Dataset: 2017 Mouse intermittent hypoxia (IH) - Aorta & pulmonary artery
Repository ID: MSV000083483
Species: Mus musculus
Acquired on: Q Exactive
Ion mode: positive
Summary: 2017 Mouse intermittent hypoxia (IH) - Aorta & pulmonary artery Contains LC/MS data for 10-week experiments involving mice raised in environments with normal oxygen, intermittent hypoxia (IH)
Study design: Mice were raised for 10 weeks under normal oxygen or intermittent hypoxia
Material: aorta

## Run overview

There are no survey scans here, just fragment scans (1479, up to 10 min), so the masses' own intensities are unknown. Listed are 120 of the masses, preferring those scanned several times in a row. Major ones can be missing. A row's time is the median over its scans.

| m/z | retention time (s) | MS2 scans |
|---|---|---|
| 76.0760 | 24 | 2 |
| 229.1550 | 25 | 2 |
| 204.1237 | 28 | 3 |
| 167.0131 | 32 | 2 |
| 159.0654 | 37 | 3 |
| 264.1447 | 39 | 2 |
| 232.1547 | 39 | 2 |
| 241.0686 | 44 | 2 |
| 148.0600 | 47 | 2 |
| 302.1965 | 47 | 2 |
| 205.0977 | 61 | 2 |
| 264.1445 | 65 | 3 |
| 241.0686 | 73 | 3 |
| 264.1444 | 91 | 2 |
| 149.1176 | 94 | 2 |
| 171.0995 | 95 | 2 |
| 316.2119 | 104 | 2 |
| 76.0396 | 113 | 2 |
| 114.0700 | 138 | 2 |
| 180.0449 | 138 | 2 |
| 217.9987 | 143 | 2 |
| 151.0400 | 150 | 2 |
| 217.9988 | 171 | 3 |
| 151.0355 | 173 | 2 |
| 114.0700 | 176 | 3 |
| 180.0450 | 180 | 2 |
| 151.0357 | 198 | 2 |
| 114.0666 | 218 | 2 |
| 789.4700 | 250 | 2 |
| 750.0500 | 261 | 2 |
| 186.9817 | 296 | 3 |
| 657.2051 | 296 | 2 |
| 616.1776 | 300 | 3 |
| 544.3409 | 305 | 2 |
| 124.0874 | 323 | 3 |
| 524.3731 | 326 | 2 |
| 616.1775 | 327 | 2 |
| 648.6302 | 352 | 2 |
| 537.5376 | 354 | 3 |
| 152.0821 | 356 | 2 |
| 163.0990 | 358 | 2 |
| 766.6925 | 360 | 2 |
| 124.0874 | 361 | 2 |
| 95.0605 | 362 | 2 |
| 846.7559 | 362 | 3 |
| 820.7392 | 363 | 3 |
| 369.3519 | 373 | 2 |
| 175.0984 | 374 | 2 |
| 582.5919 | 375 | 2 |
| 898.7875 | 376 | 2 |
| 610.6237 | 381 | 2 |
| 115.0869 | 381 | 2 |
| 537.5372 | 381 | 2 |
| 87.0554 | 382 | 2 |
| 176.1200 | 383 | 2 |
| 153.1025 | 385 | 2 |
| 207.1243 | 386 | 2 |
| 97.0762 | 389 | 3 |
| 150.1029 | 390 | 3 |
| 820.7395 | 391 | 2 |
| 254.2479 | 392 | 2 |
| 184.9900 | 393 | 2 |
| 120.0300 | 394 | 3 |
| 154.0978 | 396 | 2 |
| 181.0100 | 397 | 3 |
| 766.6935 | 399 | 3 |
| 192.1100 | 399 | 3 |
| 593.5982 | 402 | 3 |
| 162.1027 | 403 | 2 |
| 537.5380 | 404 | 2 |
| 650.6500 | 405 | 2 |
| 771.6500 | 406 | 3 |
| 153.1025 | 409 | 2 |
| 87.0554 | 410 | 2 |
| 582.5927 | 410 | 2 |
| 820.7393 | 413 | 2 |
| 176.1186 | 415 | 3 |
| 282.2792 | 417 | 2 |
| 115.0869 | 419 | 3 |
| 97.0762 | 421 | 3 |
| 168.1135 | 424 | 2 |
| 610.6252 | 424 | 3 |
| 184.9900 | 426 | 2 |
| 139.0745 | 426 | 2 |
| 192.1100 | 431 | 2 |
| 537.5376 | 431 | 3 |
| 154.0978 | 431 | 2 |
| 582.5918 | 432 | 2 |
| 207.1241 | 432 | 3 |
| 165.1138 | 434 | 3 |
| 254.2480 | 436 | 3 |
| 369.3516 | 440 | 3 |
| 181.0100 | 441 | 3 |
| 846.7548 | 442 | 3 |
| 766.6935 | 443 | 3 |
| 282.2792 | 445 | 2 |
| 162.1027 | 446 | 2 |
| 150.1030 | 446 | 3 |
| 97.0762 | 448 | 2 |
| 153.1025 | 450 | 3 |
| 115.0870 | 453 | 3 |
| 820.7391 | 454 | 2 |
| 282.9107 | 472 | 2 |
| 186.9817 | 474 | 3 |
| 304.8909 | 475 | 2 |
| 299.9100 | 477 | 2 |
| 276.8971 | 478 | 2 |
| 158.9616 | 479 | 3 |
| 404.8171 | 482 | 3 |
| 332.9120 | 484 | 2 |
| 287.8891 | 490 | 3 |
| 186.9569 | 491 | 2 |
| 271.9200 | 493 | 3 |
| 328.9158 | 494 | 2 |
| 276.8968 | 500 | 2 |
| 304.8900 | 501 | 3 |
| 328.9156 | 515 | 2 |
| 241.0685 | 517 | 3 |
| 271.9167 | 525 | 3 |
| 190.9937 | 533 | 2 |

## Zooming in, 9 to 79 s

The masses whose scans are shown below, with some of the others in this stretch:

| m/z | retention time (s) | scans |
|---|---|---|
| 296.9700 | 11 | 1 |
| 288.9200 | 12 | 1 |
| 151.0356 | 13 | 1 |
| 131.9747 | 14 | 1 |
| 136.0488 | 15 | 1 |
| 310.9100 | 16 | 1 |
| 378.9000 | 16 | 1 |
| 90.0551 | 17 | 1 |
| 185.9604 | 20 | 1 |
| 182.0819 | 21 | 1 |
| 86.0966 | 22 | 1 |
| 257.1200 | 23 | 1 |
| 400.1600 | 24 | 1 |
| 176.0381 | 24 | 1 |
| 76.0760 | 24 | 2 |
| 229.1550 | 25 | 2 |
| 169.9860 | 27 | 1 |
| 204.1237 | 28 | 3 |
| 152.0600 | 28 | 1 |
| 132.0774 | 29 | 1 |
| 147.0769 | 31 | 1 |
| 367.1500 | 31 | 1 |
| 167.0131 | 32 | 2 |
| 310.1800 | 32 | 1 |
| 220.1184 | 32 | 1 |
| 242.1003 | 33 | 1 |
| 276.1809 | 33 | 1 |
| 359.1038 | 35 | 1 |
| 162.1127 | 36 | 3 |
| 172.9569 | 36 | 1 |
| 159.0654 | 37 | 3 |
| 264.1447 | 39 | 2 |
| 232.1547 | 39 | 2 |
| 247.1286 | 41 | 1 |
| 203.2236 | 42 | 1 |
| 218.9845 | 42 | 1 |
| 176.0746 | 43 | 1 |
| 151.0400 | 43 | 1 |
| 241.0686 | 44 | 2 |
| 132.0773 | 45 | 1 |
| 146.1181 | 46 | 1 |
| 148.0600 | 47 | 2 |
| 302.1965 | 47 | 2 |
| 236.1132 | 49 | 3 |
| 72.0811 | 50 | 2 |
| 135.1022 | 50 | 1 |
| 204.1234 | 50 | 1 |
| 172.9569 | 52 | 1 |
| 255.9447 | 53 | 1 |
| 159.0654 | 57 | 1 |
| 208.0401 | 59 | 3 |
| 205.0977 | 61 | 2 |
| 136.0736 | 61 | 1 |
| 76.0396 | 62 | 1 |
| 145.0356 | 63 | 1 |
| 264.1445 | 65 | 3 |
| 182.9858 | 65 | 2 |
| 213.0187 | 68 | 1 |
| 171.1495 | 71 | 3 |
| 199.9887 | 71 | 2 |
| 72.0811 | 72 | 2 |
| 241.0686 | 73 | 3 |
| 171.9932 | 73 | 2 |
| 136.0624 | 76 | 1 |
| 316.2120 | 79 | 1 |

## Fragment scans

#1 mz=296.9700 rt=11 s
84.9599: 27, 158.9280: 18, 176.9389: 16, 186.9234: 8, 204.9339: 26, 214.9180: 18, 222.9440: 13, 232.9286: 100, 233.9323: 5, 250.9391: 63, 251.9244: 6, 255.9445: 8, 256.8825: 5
Likely inorganic or metal-containing ion.

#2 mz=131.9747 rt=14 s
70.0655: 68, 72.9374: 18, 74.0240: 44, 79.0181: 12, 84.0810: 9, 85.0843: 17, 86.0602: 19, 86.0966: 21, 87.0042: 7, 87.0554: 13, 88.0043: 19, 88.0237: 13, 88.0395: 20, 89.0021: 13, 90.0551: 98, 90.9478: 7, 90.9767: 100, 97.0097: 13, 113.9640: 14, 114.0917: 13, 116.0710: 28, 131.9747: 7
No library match. Formula: undetermined. Precursor loses H2O to 113.9640.

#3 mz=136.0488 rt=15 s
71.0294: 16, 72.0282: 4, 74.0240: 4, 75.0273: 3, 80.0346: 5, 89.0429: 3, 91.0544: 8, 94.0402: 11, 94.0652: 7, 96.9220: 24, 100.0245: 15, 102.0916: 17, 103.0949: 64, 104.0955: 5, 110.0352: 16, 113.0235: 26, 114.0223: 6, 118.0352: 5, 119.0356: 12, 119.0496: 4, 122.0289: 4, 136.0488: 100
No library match. Formula: undetermined. Low-mass fragments fit 94.0402 C4H4N3+, 74.0240 C2H4NO2+.

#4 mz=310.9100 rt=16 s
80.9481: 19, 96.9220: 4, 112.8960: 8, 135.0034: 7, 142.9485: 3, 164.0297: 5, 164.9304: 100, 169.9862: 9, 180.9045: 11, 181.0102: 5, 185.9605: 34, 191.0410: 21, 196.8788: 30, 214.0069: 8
Likely inorganic or metal-containing ion.

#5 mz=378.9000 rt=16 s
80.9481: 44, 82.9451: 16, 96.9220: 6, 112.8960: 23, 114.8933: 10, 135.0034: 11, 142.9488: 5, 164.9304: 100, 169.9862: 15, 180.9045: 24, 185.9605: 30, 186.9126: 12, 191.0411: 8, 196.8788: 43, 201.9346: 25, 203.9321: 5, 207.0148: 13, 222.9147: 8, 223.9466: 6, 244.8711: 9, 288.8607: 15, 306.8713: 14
Likely inorganic or metal-containing ion.

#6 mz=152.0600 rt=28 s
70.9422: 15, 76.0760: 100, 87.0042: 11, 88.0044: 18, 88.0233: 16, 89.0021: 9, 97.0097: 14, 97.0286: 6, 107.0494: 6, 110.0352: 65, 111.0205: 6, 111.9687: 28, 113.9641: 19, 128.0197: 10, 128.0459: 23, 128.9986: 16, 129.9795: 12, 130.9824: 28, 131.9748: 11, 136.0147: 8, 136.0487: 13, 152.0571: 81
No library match. Formula: undetermined. Low-mass fragments fit 107.0494 C7H7O+, 97.0286 C5H5O2+, 76.0760 C3H10NO+.

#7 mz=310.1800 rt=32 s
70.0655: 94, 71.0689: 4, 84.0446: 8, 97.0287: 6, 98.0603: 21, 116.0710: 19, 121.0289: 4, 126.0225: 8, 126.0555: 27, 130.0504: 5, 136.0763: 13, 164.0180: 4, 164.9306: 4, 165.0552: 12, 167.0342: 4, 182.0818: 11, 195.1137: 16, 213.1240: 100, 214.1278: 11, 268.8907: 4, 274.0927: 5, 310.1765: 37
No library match. Formula: undetermined. Low-mass fragments fit 136.0763 C8H10NO+, 126.0555 C6H8NO2+, 116.0710 C5H10NO2+, 98.0603 C5H8NO+, 97.0287 C5H5O2+, 84.0446 C4H6NO+, 70.0655 C4H8N+.

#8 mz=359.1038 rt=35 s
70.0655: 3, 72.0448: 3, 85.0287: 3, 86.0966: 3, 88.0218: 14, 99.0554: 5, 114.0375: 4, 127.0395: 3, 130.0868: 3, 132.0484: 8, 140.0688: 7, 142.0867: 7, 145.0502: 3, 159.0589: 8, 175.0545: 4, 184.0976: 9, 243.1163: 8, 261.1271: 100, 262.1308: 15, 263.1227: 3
Likely Phosphopantetheine, CC(C)(COP(=O)(O)O)C(O)C(=O)NCCC(=O)NCCS (C11H23N2O7PS, [M+H]+).
Assigned peaks:
  88.0218 C3H6NS+
  99.0554 C4H7N2O+
  114.0375 C5H8NS+
  132.0484 C5H10NOS+
  142.0867 C7H12NO2+
  159.0589 C6H11N2OS+
  184.0976 C9H14NO3+
  261.1271 C11H21N2O3S+
Chance of each structure for C11H23N2O7PS [M+H]+:
  Phosphopantetheine, CC(C)(COP(=O)(O)O)C(O)C(=O)NCCC(=O)NCCS: 0.78
  not listed: 0.22

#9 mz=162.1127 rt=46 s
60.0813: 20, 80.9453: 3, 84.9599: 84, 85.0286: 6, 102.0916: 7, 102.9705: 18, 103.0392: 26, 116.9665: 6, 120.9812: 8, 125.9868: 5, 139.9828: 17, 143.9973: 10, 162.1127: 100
The ion is C7H16NO3+.

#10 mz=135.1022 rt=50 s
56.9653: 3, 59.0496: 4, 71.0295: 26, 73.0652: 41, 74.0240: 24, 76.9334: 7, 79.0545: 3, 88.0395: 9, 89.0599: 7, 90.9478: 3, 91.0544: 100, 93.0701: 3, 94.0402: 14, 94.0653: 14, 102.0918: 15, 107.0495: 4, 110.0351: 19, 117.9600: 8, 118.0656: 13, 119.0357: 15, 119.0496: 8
Ion formula probably C6H15O3+. This spectrum alone may not be enough to confirm it. Some main peaks are unassigned, so the spectrum may be mixed.

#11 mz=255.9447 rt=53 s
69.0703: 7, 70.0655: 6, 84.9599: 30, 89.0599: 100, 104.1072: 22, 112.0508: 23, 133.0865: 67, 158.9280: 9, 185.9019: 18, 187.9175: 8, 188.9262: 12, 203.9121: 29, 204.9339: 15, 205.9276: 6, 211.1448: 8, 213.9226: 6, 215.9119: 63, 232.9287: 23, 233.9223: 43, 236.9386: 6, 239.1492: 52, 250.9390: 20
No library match. Formula: undetermined.

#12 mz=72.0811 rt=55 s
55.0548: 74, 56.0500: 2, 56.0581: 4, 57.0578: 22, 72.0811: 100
The ion is C4H10N+.
Assigned peaks:
  55.0548 C4H7+
  72.0811 precursor

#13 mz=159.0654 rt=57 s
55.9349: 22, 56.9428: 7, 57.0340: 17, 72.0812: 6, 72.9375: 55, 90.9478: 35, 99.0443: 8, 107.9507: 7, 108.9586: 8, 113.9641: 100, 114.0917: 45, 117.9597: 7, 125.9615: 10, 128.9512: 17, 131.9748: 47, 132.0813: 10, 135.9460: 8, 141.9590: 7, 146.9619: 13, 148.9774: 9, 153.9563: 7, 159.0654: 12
The ion is C7H11O4+. Possibly formed in the source. Some main peaks are unassigned, so the spectrum may be mixed.

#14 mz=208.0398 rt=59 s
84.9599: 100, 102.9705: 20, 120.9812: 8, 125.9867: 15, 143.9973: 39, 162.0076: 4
Reads as calcium adduct ion (CaC7H10N3O2+).

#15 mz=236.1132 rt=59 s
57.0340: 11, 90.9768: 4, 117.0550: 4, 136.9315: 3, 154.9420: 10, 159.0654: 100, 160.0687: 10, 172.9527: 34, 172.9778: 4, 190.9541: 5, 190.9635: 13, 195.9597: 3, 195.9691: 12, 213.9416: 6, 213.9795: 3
Likely triacetin, CC(=O)OCC(COC(C)=O)OC(C)=O (C9H14O6, [M+NH4]+).
Assigned peaks:
  57.0340 C3H5O+
  117.0550 C5H9O3+
  159.0654 C7H11O4+
Chance of each structure for C9H14O6 [M+NH4]+:
  triacetin, CC(=O)OCC(COC(C)=O)OC(C)=O: 0.72
  1,1-diacetyloxypropan-2-yl acetate, CC(=O)OC(C)C(OC(C)=O)OC(C)=O: 0.05
  (5-acetyloxy-1,4-dioxan-2-yl)methyl acetate, CC(=O)OCC1COC(OC(C)=O)CO1: 0.03
  3,3-diacetyloxypropyl acetate, CC(=O)OCCC(OC(C)=O)OC(C)=O: 0.03
  not listed: 0.17

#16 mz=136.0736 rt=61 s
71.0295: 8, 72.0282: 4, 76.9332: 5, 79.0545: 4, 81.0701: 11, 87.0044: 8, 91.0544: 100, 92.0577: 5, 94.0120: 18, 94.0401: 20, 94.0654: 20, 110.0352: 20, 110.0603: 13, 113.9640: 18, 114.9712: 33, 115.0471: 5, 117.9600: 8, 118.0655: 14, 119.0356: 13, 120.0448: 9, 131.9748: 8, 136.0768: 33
Ion formula probably C8H10NO+.
Assigned peaks:
  81.0701 C6H9+
  91.0544 C7H7+
  94.0654 C6H8N+
  110.0603 C6H8NO+
  118.0655 C8H8N+
  120.0448 C7H6NO+
  136.0768 precursor

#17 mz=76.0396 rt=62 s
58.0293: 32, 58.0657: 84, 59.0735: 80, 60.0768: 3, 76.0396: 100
Ion formula probably C2H6NO2+.

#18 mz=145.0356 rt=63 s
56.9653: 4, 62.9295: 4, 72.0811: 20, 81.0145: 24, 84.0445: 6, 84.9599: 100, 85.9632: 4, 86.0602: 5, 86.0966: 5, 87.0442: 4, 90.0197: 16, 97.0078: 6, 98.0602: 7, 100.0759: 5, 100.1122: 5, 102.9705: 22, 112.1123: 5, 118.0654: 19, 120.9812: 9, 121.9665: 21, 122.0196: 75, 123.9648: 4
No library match. Formula: undetermined. Low-mass fragments fit 84.0445 C4H6NO+.

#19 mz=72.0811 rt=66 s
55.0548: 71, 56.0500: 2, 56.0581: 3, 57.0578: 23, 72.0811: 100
Ion formula probably C4H10N+.
Assigned peaks:
  55.0548 C4H7+
  72.0811 precursor

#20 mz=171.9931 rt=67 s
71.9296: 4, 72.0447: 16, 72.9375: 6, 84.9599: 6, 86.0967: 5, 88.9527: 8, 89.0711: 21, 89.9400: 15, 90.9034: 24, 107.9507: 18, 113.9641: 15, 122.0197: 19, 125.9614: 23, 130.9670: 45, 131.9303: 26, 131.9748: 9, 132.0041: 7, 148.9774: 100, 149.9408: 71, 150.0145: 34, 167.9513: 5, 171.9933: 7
Likely inorganic or metal-containing ion.

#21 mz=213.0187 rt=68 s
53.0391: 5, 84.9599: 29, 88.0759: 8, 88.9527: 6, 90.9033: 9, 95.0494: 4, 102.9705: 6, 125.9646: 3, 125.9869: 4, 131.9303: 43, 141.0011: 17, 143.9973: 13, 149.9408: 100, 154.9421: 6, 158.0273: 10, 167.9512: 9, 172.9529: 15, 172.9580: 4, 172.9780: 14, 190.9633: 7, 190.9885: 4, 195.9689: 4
Likely inorganic or metal-containing ion.

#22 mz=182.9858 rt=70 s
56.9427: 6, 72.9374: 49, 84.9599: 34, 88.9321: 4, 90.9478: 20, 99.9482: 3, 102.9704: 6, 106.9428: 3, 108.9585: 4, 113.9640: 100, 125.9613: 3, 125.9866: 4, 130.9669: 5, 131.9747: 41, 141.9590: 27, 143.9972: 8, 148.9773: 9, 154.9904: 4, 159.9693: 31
Likely inorganic or metal-containing ion.

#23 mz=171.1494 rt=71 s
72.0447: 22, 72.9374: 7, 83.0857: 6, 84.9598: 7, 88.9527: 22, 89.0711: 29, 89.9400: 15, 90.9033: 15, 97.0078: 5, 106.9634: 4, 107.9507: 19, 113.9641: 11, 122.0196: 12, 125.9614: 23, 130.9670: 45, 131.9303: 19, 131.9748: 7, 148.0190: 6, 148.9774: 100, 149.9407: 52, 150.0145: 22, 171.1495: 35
Ion formula probably C9H19N2O+. Some main peaks are unassigned, so the spectrum may be mixed.

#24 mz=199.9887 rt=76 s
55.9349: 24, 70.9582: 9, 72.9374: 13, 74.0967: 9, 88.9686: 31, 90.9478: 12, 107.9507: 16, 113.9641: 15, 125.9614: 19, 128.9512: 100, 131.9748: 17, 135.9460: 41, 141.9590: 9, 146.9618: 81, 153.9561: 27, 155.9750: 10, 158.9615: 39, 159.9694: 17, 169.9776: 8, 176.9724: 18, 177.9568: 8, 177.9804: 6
Likely inorganic or metal-containing ion.

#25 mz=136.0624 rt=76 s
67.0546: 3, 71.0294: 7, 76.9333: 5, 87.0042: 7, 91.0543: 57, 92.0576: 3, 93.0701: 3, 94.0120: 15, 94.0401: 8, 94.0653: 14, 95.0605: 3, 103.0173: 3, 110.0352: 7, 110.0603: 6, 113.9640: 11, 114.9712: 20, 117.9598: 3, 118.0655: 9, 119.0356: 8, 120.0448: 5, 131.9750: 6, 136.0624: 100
Ion formula probably C5H6N5+.

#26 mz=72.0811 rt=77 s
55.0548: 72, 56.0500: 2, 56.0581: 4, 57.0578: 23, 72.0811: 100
The ion is C4H10N+.
Assigned peaks:
  55.0548 C4H7+
  72.0811 precursor

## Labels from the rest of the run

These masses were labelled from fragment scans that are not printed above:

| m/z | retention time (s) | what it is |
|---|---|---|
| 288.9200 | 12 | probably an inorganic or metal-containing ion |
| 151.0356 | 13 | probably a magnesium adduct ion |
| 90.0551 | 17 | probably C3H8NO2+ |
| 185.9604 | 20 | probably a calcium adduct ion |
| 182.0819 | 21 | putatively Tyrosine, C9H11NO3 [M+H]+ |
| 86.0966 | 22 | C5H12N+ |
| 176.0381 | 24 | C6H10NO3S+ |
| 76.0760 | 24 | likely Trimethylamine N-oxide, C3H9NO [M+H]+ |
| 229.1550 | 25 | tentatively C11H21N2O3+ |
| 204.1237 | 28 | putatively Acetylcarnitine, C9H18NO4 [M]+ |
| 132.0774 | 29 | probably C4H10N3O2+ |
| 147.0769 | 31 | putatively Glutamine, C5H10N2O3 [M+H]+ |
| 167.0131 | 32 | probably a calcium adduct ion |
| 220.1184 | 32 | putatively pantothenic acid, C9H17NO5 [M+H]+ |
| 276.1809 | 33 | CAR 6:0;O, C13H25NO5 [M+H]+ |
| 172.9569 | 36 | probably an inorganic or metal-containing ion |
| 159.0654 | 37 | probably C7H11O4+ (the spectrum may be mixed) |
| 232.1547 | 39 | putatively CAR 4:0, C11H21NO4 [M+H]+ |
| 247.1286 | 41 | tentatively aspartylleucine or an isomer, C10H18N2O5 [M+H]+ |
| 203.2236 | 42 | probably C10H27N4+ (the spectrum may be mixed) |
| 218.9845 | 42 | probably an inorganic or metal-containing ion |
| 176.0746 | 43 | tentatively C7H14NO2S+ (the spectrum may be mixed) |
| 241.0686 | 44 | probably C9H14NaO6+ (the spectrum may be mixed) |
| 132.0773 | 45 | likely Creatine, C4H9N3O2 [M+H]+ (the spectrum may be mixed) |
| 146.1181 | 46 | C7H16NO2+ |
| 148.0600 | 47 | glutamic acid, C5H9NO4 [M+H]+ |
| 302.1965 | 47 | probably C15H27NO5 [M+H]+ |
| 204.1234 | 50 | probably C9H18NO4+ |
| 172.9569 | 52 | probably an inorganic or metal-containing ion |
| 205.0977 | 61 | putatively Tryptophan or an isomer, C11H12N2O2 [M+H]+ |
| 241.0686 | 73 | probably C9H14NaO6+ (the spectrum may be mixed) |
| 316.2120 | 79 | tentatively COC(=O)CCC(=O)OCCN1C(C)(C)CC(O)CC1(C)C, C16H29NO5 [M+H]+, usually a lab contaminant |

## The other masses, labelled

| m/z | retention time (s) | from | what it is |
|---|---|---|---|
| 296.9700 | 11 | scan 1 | probably an inorganic or metal-containing ion |
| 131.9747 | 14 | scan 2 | unlabelled |
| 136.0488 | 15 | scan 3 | unlabelled |
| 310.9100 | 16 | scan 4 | probably an inorganic or metal-containing ion |
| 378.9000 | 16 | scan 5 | probably an inorganic or metal-containing ion |
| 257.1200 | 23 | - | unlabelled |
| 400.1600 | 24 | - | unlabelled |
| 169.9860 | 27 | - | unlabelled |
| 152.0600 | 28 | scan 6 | unlabelled |
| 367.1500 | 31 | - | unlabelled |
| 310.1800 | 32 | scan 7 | unlabelled |
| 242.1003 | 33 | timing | probably [M+Na]+ of the molecule that gives 220.1184 (putatively pantothenic acid) |
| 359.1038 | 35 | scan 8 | likely Phosphopantetheine, C11H23N2O7PS [M+H]+ |
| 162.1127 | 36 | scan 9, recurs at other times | probably C7H16NO3+ (perhaps background, or a peak's tail) |
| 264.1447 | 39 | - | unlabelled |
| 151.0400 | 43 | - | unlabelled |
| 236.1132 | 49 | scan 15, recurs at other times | likely triacetin, C9H14O6 [M+NH4]+ (perhaps background, or a peak's tail) |
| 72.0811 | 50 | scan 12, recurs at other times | C4H10N+ (perhaps background, or a peak's tail) |
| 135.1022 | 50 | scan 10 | tentatively C6H15O3+ (the spectrum may be mixed) |
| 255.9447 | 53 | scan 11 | unlabelled |
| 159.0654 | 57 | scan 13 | probably C7H11O4+ (the spectrum may be mixed) |
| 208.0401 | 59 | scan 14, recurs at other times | probably a calcium adduct ion (perhaps background, or a peak's tail) |
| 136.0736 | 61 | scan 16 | tentatively C8H10NO+ |
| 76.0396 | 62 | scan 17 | tentatively C2H6NO2+ |
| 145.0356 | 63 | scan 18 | unlabelled |
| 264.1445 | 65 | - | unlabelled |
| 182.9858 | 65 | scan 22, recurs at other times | probably an inorganic or metal-containing ion (perhaps background, or a peak's tail) |
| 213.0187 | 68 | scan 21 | probably an inorganic or metal-containing ion |
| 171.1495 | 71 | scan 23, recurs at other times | tentatively C9H19N2O+ (the spectrum may be mixed) (perhaps background, or a peak's tail) |
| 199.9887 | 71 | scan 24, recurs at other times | probably an inorganic or metal-containing ion (perhaps background, or a peak's tail) |
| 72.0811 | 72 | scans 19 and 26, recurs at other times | tentatively C4H10N+ (perhaps background, or a peak's tail) |
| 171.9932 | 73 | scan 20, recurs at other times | probably an inorganic or metal-containing ion (perhaps background, or a peak's tail) |
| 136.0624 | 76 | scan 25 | tentatively C5H6N5+ |

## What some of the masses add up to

- At 32 s, 2 masses probably come from one molecule, putatively pantothenic acid (C9H17NO5): 220.1184 [M+H]+ and 242.1003 [M+Na]+.